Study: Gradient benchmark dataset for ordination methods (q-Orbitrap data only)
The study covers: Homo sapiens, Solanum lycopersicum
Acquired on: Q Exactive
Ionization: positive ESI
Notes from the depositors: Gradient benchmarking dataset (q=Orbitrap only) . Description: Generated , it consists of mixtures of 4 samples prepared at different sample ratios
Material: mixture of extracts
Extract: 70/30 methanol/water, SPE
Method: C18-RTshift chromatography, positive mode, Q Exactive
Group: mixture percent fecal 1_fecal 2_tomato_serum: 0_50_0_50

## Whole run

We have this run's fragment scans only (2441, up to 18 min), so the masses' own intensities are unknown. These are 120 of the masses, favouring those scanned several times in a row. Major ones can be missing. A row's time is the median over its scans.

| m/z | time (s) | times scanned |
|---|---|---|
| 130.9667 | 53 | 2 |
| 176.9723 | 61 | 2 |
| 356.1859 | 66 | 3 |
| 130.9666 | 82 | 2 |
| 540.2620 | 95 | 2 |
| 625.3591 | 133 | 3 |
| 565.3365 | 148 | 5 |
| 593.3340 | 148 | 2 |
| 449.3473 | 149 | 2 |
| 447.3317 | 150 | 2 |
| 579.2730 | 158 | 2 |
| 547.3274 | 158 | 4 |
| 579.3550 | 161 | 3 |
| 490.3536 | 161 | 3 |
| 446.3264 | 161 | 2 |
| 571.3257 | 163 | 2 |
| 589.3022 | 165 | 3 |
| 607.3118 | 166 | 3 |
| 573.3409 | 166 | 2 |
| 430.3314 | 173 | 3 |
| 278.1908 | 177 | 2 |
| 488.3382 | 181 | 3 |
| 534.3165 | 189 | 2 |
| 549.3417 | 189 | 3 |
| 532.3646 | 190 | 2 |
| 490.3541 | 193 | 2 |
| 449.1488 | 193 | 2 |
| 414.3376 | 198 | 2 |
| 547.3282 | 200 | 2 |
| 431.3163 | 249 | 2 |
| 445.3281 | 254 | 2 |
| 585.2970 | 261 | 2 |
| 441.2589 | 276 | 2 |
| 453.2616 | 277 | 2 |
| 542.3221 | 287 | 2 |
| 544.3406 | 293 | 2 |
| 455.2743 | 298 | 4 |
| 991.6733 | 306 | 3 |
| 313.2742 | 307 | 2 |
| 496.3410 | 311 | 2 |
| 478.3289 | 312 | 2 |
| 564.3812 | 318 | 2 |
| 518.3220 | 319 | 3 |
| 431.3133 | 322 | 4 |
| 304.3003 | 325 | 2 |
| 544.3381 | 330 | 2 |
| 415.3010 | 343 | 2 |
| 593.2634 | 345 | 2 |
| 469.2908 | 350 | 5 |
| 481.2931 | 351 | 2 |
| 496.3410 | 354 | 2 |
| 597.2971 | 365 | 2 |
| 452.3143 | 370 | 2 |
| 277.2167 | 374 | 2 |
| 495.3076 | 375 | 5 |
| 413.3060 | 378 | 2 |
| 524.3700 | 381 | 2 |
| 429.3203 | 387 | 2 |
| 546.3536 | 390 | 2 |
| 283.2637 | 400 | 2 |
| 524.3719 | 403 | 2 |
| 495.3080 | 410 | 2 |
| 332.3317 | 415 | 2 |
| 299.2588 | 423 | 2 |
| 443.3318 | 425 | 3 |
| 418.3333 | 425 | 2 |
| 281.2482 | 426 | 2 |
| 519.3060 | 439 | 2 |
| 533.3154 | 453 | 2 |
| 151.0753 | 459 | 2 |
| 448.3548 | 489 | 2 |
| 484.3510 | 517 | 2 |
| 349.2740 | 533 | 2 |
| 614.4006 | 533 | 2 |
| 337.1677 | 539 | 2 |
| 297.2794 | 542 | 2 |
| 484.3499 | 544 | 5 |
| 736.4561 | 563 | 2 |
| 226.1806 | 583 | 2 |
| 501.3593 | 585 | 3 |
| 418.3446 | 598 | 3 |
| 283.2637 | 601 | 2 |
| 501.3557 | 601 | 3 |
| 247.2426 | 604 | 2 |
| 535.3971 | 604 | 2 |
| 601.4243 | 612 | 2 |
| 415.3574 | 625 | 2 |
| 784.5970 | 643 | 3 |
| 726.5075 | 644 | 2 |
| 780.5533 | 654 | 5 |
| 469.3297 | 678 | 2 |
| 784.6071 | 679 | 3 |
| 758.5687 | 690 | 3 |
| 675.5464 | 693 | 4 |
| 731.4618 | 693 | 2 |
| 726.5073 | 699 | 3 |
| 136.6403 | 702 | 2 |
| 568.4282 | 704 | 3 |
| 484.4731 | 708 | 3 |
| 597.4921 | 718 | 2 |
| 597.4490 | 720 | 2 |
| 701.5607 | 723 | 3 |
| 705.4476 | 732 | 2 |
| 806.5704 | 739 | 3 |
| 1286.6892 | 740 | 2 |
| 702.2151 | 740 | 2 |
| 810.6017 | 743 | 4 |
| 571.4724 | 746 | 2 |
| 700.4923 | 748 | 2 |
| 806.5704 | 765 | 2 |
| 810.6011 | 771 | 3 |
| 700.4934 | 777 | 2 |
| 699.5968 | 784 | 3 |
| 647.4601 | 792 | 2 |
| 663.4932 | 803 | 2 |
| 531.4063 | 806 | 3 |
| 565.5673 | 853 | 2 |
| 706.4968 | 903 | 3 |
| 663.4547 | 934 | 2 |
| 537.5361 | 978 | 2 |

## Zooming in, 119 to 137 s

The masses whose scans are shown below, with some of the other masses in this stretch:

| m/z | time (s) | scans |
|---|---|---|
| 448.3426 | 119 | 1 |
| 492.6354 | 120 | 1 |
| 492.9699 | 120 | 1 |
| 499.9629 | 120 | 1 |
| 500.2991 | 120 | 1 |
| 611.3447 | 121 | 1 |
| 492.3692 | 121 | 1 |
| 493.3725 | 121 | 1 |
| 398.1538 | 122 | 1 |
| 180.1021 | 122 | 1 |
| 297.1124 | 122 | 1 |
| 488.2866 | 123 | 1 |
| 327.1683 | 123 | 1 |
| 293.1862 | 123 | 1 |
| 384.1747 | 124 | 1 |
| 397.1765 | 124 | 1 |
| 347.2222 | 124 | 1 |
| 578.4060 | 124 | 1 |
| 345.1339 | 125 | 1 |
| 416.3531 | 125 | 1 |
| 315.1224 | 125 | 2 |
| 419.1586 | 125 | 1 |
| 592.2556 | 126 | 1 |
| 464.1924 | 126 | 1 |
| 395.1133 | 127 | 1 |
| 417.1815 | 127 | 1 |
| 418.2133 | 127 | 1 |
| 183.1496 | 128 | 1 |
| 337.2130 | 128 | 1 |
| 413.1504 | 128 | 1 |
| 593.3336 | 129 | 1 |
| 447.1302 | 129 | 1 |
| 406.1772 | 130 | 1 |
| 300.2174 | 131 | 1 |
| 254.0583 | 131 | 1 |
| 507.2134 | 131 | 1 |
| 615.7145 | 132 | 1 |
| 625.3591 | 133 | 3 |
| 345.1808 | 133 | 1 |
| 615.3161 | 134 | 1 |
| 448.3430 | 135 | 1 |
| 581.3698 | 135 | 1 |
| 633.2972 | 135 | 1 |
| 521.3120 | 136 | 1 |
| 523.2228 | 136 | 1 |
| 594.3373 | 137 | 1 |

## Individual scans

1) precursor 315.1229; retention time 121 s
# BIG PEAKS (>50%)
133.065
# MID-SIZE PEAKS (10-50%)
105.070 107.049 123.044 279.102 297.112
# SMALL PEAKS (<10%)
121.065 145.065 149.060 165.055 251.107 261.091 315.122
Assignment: Likely formula C18H18O5 ([M+H]+, ion C18H19O5+). Class: Furanoid lignans.
Chance of each structure for C18H18O5 [M+H]+:
  5-Hydroxyenterolactone, O=C1OCC(Cc2cccc(O)c2)C1Cc1cc(O)cc(O)c1 (0.26)
  4'-Hydroxyenterolactone, O=C1OCC(Cc2ccc(O)c(O)c2)C1Cc1cccc(O)c1 (0.10)
  4-Hydroxyenterolactone, O=C1OCC(Cc2cccc(O)c2)C1Cc1ccc(O)c(O)c1 (0.08)
  6'-Hydroxyenterolactone, O=C1OCC(Cc2cc(O)ccc2O)C1Cc1cccc(O)c1 (0.04)
  6-Hydroxyenterolactone, O=C1OCC(Cc2cccc(O)c2)C1Cc1cc(O)ccc1O (0.04)
  other (0.48)
Peaks:
  315.122 = C18H19O5+ (precursor)
  297.112 = C18H17O4+ (loss of H2O)
  279.102 = C18H15O3+ (loss of 2 H2O)
  165.055 = C9H9O3+
  149.060 = C9H9O2+
  145.065 = C10H9O+
  133.065 = C9H9O+
  123.044 = C7H7O2+
  107.049 = C7H7O+
  105.070 = C8H9+

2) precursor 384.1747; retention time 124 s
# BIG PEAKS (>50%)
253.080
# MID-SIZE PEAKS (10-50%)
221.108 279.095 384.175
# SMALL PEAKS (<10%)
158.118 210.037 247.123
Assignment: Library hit: Quetiapine; C21H25N3O2S; [M+H]+; c12ccccc1Sc1ccccc1N=C2N1CCN(CCOCCO)CC1.
Peaks:
  384.175 = C21H26N3O2S+ (precursor)
  279.095 = C17H15N2S+
  253.080 = C15H13N2S+
  247.123 = C17H15N2+
  221.108 = C15H13N2+
  210.037 = C13H8NS+ from *C1=Nc2ccccc2Sc2ccccc21
  158.118 = C8H16NO2+

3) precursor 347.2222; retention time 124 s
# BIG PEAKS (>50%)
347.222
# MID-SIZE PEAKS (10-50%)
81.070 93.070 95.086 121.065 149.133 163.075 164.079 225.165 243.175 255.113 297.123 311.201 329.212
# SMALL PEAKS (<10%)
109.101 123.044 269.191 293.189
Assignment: Likely formula C21H30O4 ([M+H]+, ion C21H31O4+).
Chance of each structure for C21H30O4 [M+H]+:
  CC12CCCC=C1CCC1C2C(=O)CC2(C)C1CCC2(O)C(=O)CO (0.20)
  21-hydroxy-5beta-pregnane-3,11,20-trione, CC12CC(=O)C3C(CCC4CC(=O)CCC43C)C1CCC2C(=O)CO (0.08)
  CC(=O)C1(O)CCC2C3CC(=O)C4=CC(O)CCC4(C)C3CCC21C (0.05)
  CC12CCC3C(CCC4=CC(=O)CC(CC(=O)O)C43C)C1CCC2O (0.04)
  CC(=O)C1(O)CCC2C3C(=O)C=C4CC(O)CCC4(C)C3CCC21C (0.04)
  other (0.59)
Peaks:
  347.222 = C21H31O4+ (precursor)
  329.212 = C21H29O3+ (loss of H2O)
  311.201 = C21H27O2+ (loss of 2 H2O)
  269.191 = C19H25O+ (loss of C2H6O3)
  243.175 = C17H23O+
  225.165 = C17H21+
  163.075 = C10H11O2+
  149.133 = C11H17+
  123.044 = C7H7O2+
  121.065 = C8H9O+
  109.101 = C8H13+
  95.086 = C7H11+
  93.070 = C7H9+
  81.070 = C6H9+

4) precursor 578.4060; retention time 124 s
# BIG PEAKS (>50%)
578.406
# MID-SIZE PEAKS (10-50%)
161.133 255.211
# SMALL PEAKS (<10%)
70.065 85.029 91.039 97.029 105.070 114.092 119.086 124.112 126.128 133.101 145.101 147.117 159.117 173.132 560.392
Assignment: Likely formula C33H55NO7 ([M+H]+, ion C33H56NO7+).
Chance of each structure for C33H55NO7 [M+H]+:
  CC1CCC2(NC1)OC1CC3C4CCC5CC(OC6OC(CO)C(O)C(O)C6O)CCC5(C)C4CCC3(C)C1C2C (0.46)
  other (0.54)
Peaks:
  578.406 = C33H56NO7+ (precursor)
  255.211 = C19H27+
  173.132 = C13H17+
  161.133 = C12H17+
  159.117 = C12H15+
  147.117 = C11H15+
  145.101 = C11H13+
  133.101 = C10H13+
  126.128 = C8H16N+
  124.112 = C8H14N+
  119.086 = C9H11+
  114.092 = C6H12NO+
  105.070 = C8H9+
  97.029 = C5H5O2+
  91.039 = C3H7O3+
  85.029 = C4H5O2+
  70.065 = C4H8N+

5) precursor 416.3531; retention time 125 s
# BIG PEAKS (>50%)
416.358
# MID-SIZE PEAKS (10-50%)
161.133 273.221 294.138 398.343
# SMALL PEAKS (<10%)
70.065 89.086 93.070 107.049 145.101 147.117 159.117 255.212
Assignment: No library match. No confident formula. Losses from the precursor: H2O to 398.343. Low-mass fragments fit 161.133 C12H17+, 159.117 C12H15+, 147.117 C11H15+, 145.101 C11H13+, 107.049 C7H7O+, 93.070 C7H9+, 70.065 C4H8N+.

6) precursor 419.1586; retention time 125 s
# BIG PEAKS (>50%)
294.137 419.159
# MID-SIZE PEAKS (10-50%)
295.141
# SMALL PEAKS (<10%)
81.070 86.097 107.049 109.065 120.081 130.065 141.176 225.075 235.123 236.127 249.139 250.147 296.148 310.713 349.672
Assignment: Best ion formula, uncertain: C22H24N2NaO5+. A better scan would help confirm this.
Peaks:
  419.159 = C22H24N2NaO5+ (precursor)
  295.141 = C15H21NO5+•
  294.137 = C18H18N2O2+•
  249.139 = C17H17N2+
  235.123 = C16H15N2+
  130.065 = C9H8N+
  120.081 = C8H10N+
  107.049 = C7H7O+
  81.070 = C6H9+

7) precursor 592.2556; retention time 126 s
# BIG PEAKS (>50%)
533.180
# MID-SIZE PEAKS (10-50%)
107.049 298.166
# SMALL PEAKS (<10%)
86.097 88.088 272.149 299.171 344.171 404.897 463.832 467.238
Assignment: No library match. Tentative formulas, best first: C33H38NO9+, score 0.65. Assuming C33H38NO9+: peaks explained: 533.180 C30H29O9+, 344.171 C16H26NO7+, 299.171 C12H27O8+, 298.166 C15H24NO5+, 272.149 C13H22NO5+, 107.049 C7H7O+, 86.097 C5H12N+.

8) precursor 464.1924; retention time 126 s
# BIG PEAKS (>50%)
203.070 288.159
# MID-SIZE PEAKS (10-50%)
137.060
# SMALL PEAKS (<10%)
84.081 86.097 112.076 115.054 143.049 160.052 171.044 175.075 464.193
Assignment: The ion is C23H30NO9+.
Peaks:
  464.193 = C23H30NO9+ (precursor)
  288.159 = C17H22NO3+
  203.070 = C12H11O3+
  175.075 = C11H11O2+
  171.044 = C11H7O2+
  143.049 = C10H7O+
  137.060 = C8H9O2+
  112.076 = C6H10NO+

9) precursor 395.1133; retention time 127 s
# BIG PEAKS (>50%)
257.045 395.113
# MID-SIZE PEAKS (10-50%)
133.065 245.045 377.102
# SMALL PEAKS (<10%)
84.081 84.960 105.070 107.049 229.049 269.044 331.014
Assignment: The ion is C22H19O7+.
Peaks:
  395.113 = C22H19O7+ (precursor)
  377.102 = C22H17O6+ (loss of H2O)
  257.045 = C14H9O5+
  245.045 = C13H9O5+
  229.049 = C13H9O4+
  133.065 = C9H9O+
  105.070 = C8H9+

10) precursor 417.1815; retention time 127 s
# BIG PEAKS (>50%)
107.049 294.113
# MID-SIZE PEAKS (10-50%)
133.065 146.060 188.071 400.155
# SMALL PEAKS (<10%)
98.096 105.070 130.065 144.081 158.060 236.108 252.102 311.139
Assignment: Likely formula C25H24N2O4 ([M+H]+, ion C25H25N2O4+).
Peaks:
  400.155 = C25H22NO4+ (loss of NH3)
  311.139 = C18H19N2O3+
  294.113 = C18H16NO3+
  252.102 = C16H14NO2+
  188.071 = C11H10NO2+
  146.060 = C9H8NO+
  133.065 = C9H9O+
  107.049 = C7H7O+

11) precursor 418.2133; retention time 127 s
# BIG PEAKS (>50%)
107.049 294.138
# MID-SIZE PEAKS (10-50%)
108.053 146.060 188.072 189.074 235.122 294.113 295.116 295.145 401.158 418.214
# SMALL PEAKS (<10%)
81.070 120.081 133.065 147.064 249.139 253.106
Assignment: Best ion formula, uncertain: C25H28N3O3+. This ion alone may not settle the call.

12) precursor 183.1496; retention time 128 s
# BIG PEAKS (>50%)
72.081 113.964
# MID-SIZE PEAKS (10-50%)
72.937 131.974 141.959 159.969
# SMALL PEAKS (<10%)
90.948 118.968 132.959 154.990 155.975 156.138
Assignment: Best ion formula, uncertain: C10H19N2O+. The call may need more than this one scan. Some main peaks are unassigned, so the spectrum may be mixed.

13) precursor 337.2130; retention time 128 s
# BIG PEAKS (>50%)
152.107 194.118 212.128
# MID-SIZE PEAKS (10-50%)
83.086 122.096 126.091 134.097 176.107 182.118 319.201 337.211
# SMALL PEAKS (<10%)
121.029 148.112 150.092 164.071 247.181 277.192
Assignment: Formula only (level 4): C18H28N2O4, [M+H]+.
Peaks:
  337.211 = C18H29N2O4+ (precursor)
  319.201 = C18H27N2O3+ (loss of H2O)
  277.192 = C16H25N2O2+ (loss of C2H4O2)
  247.181 = C15H23N2O+ (loss of C3H6O3)
  212.128 = C11H18NO3+
  194.118 = C11H16NO2+
  182.118 = C10H16NO2+
  176.107 = C11H14NO+
  152.107 = C9H14NO+
  148.112 = C10H14N+
  134.097 = C9H12N+
  126.091 = C7H12NO+
  122.096 = C8H12N+
  121.029 = C7H5O2+
  83.086 = C6H11+

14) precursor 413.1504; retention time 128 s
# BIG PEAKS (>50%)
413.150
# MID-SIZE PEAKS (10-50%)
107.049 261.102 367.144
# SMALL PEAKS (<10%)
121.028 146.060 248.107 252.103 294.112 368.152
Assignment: Likely formula C25H20N2O4 ([M+H]+, ion C25H21N2O4+).
Peaks:
  413.150 = C25H21N2O4+ (precursor)
  367.144 = C24H19N2O2+ (loss of CH2O2)
  294.112 = C18H16NO3+
  261.102 = C17H13N2O+
  248.107 = C17H14NO+
  107.049 = C7H7O+

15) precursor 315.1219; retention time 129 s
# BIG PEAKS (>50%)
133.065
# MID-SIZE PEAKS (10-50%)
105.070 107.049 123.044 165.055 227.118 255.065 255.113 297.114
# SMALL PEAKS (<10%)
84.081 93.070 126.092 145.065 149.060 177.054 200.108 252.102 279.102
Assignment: Likely formula C18H18O5 ([M+H]+, ion C18H19O5+). Class: Furanoid lignans.
Chance of each structure for C18H18O5 [M+H]+:
  5-Hydroxyenterolactone, O=C1OCC(Cc2cccc(O)c2)C1Cc1cc(O)cc(O)c1 (0.26)
  4'-Hydroxyenterolactone, O=C1OCC(Cc2ccc(O)c(O)c2)C1Cc1cccc(O)c1 (0.10)
  4-Hydroxyenterolactone, O=C1OCC(Cc2cccc(O)c2)C1Cc1ccc(O)c(O)c1 (0.08)
  6'-Hydroxyenterolactone, O=C1OCC(Cc2cc(O)ccc2O)C1Cc1cccc(O)c1 (0.04)
  6-Hydroxyenterolactone, O=C1OCC(Cc2cccc(O)c2)C1Cc1cc(O)ccc1O (0.04)
  other (0.48)
Peaks:
  279.102 = C18H15O3+ (loss of 2 H2O)
  255.065 = C15H11O4+ (loss of C3H8O)
  177.054 = C10H9O3+
  165.055 = C9H9O3+
  149.060 = C9H9O2+
  145.065 = C10H9O+
  133.065 = C9H9O+
  123.044 = C7H7O2+
  107.049 = C7H7O+
  105.070 = C8H9+
  93.070 = C7H9+

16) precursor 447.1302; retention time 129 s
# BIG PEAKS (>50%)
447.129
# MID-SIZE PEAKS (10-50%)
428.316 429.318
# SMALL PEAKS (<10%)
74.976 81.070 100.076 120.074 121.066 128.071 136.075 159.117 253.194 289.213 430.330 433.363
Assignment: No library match. No confident formula. Low-mass fragments fit 159.117 C12H15+, 128.071 C6H10NO2+, 100.076 C5H10NO+, 81.070 C6H9+.

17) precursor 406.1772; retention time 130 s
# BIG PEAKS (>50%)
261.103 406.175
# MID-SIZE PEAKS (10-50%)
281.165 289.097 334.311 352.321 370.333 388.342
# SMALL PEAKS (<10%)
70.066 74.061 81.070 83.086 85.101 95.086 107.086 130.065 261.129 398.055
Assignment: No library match. Tentative formulas, best first: C23H24N3O4+, score 0.33. Low-mass fragments fit 130.065 C9H8N+, 95.086 C7H11+, 85.101 C6H13+, 81.070 C6H9+, 74.061 C3H8NO+, 70.066 C4H8N+.

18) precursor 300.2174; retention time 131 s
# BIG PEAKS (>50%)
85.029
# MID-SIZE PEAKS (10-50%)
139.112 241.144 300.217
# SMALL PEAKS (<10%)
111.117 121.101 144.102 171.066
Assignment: Lipid: CAR 9:1 (C16H29NO4, [M+H]+).
Peaks:
  300.217 = C16H30NO4+ (precursor)
  241.144 = C13H21O4+ (loss of C3H9N)
  139.112 = C9H15O+
  111.117 = C8H15+
  85.029 = C4H5O2+

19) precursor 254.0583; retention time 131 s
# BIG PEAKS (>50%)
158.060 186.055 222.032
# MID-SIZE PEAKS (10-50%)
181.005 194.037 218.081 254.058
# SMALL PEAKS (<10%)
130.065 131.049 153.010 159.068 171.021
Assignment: Best ion formula, uncertain: C12H13ClNO3+.
Peaks:
  254.058 = C12H13ClNO3+ (precursor)
  222.032 = C11H9ClNO2+ (loss of CH4O)
  218.081 = C12H12NO3+ (loss of HCl)
  194.037 = C10H9ClNO+ (loss of C2H4O2)
  186.055 = C11H8NO2+
  181.005 = C9H6ClO2+ (loss of C3H7NO)
  171.021 = C8H8ClO2+ (loss of C4H5NO)
  158.060 = C10H8NO+ (loss of C2H5ClO2)
  153.010 = C8H6ClO+
  131.049 = C9H7O+
  130.065 = C9H8N+

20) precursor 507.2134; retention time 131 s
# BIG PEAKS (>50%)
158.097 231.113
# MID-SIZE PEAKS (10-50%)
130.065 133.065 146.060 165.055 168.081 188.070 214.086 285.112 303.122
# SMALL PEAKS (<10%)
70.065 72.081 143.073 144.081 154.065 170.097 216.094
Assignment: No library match. Tentative formulas, best first: C28H31N2O7+, score 0.76. The first would be C28H30N2O7 as [M+H]+. Assuming C28H31N2O7+: fragment formulas: 285.112 C17H17O4+, 231.113 C13H15N2O2+, 214.086 C13H12NO2+, 188.070 C11H10NO2+, 168.081 C12H10N+, 165.055 C9H9O3+, 158.097 C11H12N+, 154.065 C11H8N+, 146.060 C9H8NO+, 144.081 C10H10N+, 133.065 C9H9O+, 130.065 C9H8N+, 72.081 C4H10N+, 70.065 C4H8N+.

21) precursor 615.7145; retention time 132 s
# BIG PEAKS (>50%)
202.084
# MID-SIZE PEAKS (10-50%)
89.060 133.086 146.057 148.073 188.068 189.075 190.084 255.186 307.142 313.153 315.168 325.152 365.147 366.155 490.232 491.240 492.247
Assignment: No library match. No confident formula. Low-mass fragments fit 133.086 C6H13O3+, 89.060 C4H9O2+.

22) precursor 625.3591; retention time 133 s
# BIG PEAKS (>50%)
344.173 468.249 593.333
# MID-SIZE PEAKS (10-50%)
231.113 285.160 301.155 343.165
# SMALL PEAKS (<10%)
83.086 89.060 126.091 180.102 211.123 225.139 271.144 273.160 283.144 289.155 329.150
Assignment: Likely formula C34H48N4O7 ([M+H]+, ion C34H49N4O7+). Class: Tetrapyrroles and derivatives.
Peaks:
  593.333 = C33H45N4O6+ (loss of CH4O)
  468.249 = C26H34N3O5+
  344.173 = C19H24N2O4+•
  343.165 = C19H23N2O4+
  329.150 = C18H21N2O4+
  301.155 = C17H21N2O3+
  285.160 = C17H21N2O2+
  271.144 = C16H19N2O2+
  231.113 = C13H15N2O2+
  225.139 = C15H17N2+
  211.123 = C14H15N2+
  180.102 = C10H14NO2+
  83.086 = C6H11+

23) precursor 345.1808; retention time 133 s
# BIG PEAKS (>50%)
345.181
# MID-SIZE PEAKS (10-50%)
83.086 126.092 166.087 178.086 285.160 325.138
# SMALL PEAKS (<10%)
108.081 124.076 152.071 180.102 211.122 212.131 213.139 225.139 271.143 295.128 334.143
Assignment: Best ion formula, uncertain: C19H25N2O4+.
Chance of each structure for C19H24N2O4 [M+H]+:
  CC1=NC(=Cc2[nH]c(C)c(CCC(=O)O)c2C)C(C)=C1CCC(=O)O (0.13)
  other (0.87)
Peaks:
  345.181 = C19H25N2O4+ (precursor)
  285.160 = C17H21N2O2+ (loss of C2H4O2)
  225.139 = C15H17N2+
  213.139 = C14H17N2+
  212.131 = C14H16N2+•
  180.102 = C10H14NO2+
  178.086 = C10H12NO2+
  166.087 = C9H12NO2+
  152.071 = C8H10NO2+
  126.092 = C7H12NO+
  124.076 = C7H10NO+
  108.081 = C7H10N+
  83.086 = C6H11+

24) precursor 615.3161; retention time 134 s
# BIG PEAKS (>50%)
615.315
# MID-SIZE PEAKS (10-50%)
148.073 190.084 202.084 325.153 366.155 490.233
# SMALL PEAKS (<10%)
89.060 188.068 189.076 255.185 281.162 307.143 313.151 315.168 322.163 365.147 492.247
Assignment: [M+Na]+ of C33H44N4O6; best candidate, uncertain: Urobilinogen, CCC1=C(C)C(Cc2[nH]c(Cc3[nH]c(CC4NC(=O)C(C)=C4CC)c(C)c3CCC(=O)O)c(CCC(=O)O)c2C)NC1=O.
Chance of each structure for C33H44N4O6 [M+Na]+:
  Urobilinogen, CCC1=C(C)C(Cc2[nH]c(Cc3[nH]c(CC4NC(=O)C(C)=C4CC)c(C)c3CCC(=O)O)c(CCC(=O)O)c2C)NC1=O (0.61)
  CCC1=C(C)C(Cc2[nH]c(Cc3[nH]c(CC4NC(=O)C(CC)=C4C)c(C)c3CCC(=O)O)c(CCC(=O)O)c2C)NC1=O (0.04)
  other (0.35)
Peaks:
  615.315 = C33H44N4NaO6+ (precursor)
  492.247 = C26H35N3NaO5+
  366.155 = C19H23N2NaO4+•
  365.147 = C19H22N2NaO4+
  325.153 = C17H22N2NaO3+
  322.163 = C15H25NNaO5+
  315.168 = C16H24N2NaO3+
  313.151 = C13H21N4O5+
  307.143 = C17H20N2NaO2+
  255.185 = C17H23N2+
  202.084 = C10H13NNaO2+
  190.084 = C9H13NNaO2+
  188.068 = C9H11NNaO2+
  148.073 = C7H11NNaO+

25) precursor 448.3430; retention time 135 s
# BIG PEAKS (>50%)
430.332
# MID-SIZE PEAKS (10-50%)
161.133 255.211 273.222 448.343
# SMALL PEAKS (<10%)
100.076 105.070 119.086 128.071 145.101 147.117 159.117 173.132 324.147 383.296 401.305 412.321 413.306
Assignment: The ion is C27H46NO4+. Class: Steroids and steroid derivatives.
Peaks:
  448.343 = C27H46NO4+ (precursor)
  430.332 = C27H44NO3+ (loss of H2O)
  412.321 = C27H42NO2+ (loss of 2 H2O)
  401.305 = C26H41O3+ (loss of CH5NO)
  273.222 = C19H29O+
  255.211 = C19H27+
  161.133 = C12H17+
  159.117 = C12H15+
  147.117 = C11H15+
  128.071 = C6H10NO2+
  100.076 = C5H10NO+

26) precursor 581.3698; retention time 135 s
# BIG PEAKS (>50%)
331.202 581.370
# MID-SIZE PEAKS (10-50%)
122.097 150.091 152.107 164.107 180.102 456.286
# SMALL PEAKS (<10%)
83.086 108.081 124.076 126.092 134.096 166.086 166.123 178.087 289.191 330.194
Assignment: Best ion formula, uncertain: C33H49N4O5+.
Peaks:
  581.370 = C33H49N4O5+ (precursor)
  456.286 = C26H38N3O4+
  331.202 = C19H27N2O3+
  289.191 = C17H25N2O2+
  180.102 = C10H14NO2+
  178.087 = C10H12NO2+
  166.123 = C10H16NO+
  166.086 = C9H12NO2+
  164.107 = C10H14NO+
  152.107 = C9H14NO+
  150.091 = C9H12NO+
  134.096 = C9H12N+
  126.092 = C7H12NO+
  124.076 = C7H10NO+
  122.097 = C8H12N+
  108.081 = C7H10N+
  83.086 = C6H11+

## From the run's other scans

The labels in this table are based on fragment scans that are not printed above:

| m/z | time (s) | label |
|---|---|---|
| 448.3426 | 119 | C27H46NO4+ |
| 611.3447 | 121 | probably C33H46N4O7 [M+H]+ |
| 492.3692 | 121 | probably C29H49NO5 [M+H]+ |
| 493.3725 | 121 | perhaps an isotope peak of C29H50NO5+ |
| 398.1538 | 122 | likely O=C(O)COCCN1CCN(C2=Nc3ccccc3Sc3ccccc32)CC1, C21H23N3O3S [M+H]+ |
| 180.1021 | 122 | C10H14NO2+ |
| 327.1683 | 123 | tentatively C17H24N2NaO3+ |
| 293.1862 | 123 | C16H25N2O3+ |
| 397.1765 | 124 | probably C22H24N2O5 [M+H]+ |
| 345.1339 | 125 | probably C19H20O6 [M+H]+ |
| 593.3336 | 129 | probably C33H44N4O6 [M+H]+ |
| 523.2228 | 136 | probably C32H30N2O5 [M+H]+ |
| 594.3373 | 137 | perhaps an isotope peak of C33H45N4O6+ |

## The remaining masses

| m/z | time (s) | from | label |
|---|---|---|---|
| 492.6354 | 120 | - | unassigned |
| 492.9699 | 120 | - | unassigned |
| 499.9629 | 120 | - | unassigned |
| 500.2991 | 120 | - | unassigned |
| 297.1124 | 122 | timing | probably [M+H-H2O]+ of the molecule that gives 315.1224 (C18H18O5) |
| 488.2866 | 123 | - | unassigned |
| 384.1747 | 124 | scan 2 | putatively Quetiapine, C21H25N3O2S [M+H]+ |
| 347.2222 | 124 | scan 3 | probably C21H30O4 [M+H]+ |
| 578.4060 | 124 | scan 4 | probably C33H55NO7 [M+H]+ |
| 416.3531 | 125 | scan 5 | unassigned |
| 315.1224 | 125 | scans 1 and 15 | probably C18H18O5 [M+H]+ |
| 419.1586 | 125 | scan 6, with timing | probably [M+Na]+ of the molecule that gives 397.1765 (C22H24N2O5) |
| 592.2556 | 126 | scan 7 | unassigned |
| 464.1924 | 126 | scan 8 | C23H30NO9+ |
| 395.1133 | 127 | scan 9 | C22H19O7+ |
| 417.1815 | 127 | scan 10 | probably C25H24N2O4 [M+H]+ |
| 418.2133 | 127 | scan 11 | tentatively C25H28N3O3+ |
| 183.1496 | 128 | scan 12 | tentatively C10H19N2O+ (the spectrum may be mixed) |
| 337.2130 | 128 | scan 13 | probably C18H28N2O4 [M+H]+ |
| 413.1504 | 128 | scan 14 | probably C25H20N2O4 [M+H]+ |
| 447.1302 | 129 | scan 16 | unassigned |
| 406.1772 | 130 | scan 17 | unassigned |
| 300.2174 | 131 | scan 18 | CAR 9:1, C16H29NO4 [M+H]+ |
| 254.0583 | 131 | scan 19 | tentatively C12H13ClNO3+ |
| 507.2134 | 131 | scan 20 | unassigned |
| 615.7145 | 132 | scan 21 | unassigned |
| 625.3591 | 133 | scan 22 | probably C34H48N4O7 [M+H]+ |
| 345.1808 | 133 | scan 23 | tentatively C19H25N2O4+ |
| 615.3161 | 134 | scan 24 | tentatively Urobilinogen, C33H44N4O6 [M+Na]+ |
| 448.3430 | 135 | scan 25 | C27H46NO4+ |
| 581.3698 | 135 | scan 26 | tentatively C33H49N4O5+ |
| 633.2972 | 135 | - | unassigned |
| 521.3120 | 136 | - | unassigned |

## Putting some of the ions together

- At 124 s, 2 masses probably come from one molecule, C22H24N2O5: 397.1765 [M+H]+ and 419.1586 [M+Na]+.
- At 125 s, 2 masses probably come from one molecule, C18H18O5: 315.1224 [M+H]+ and 297.1124 [M+H-H2O]+.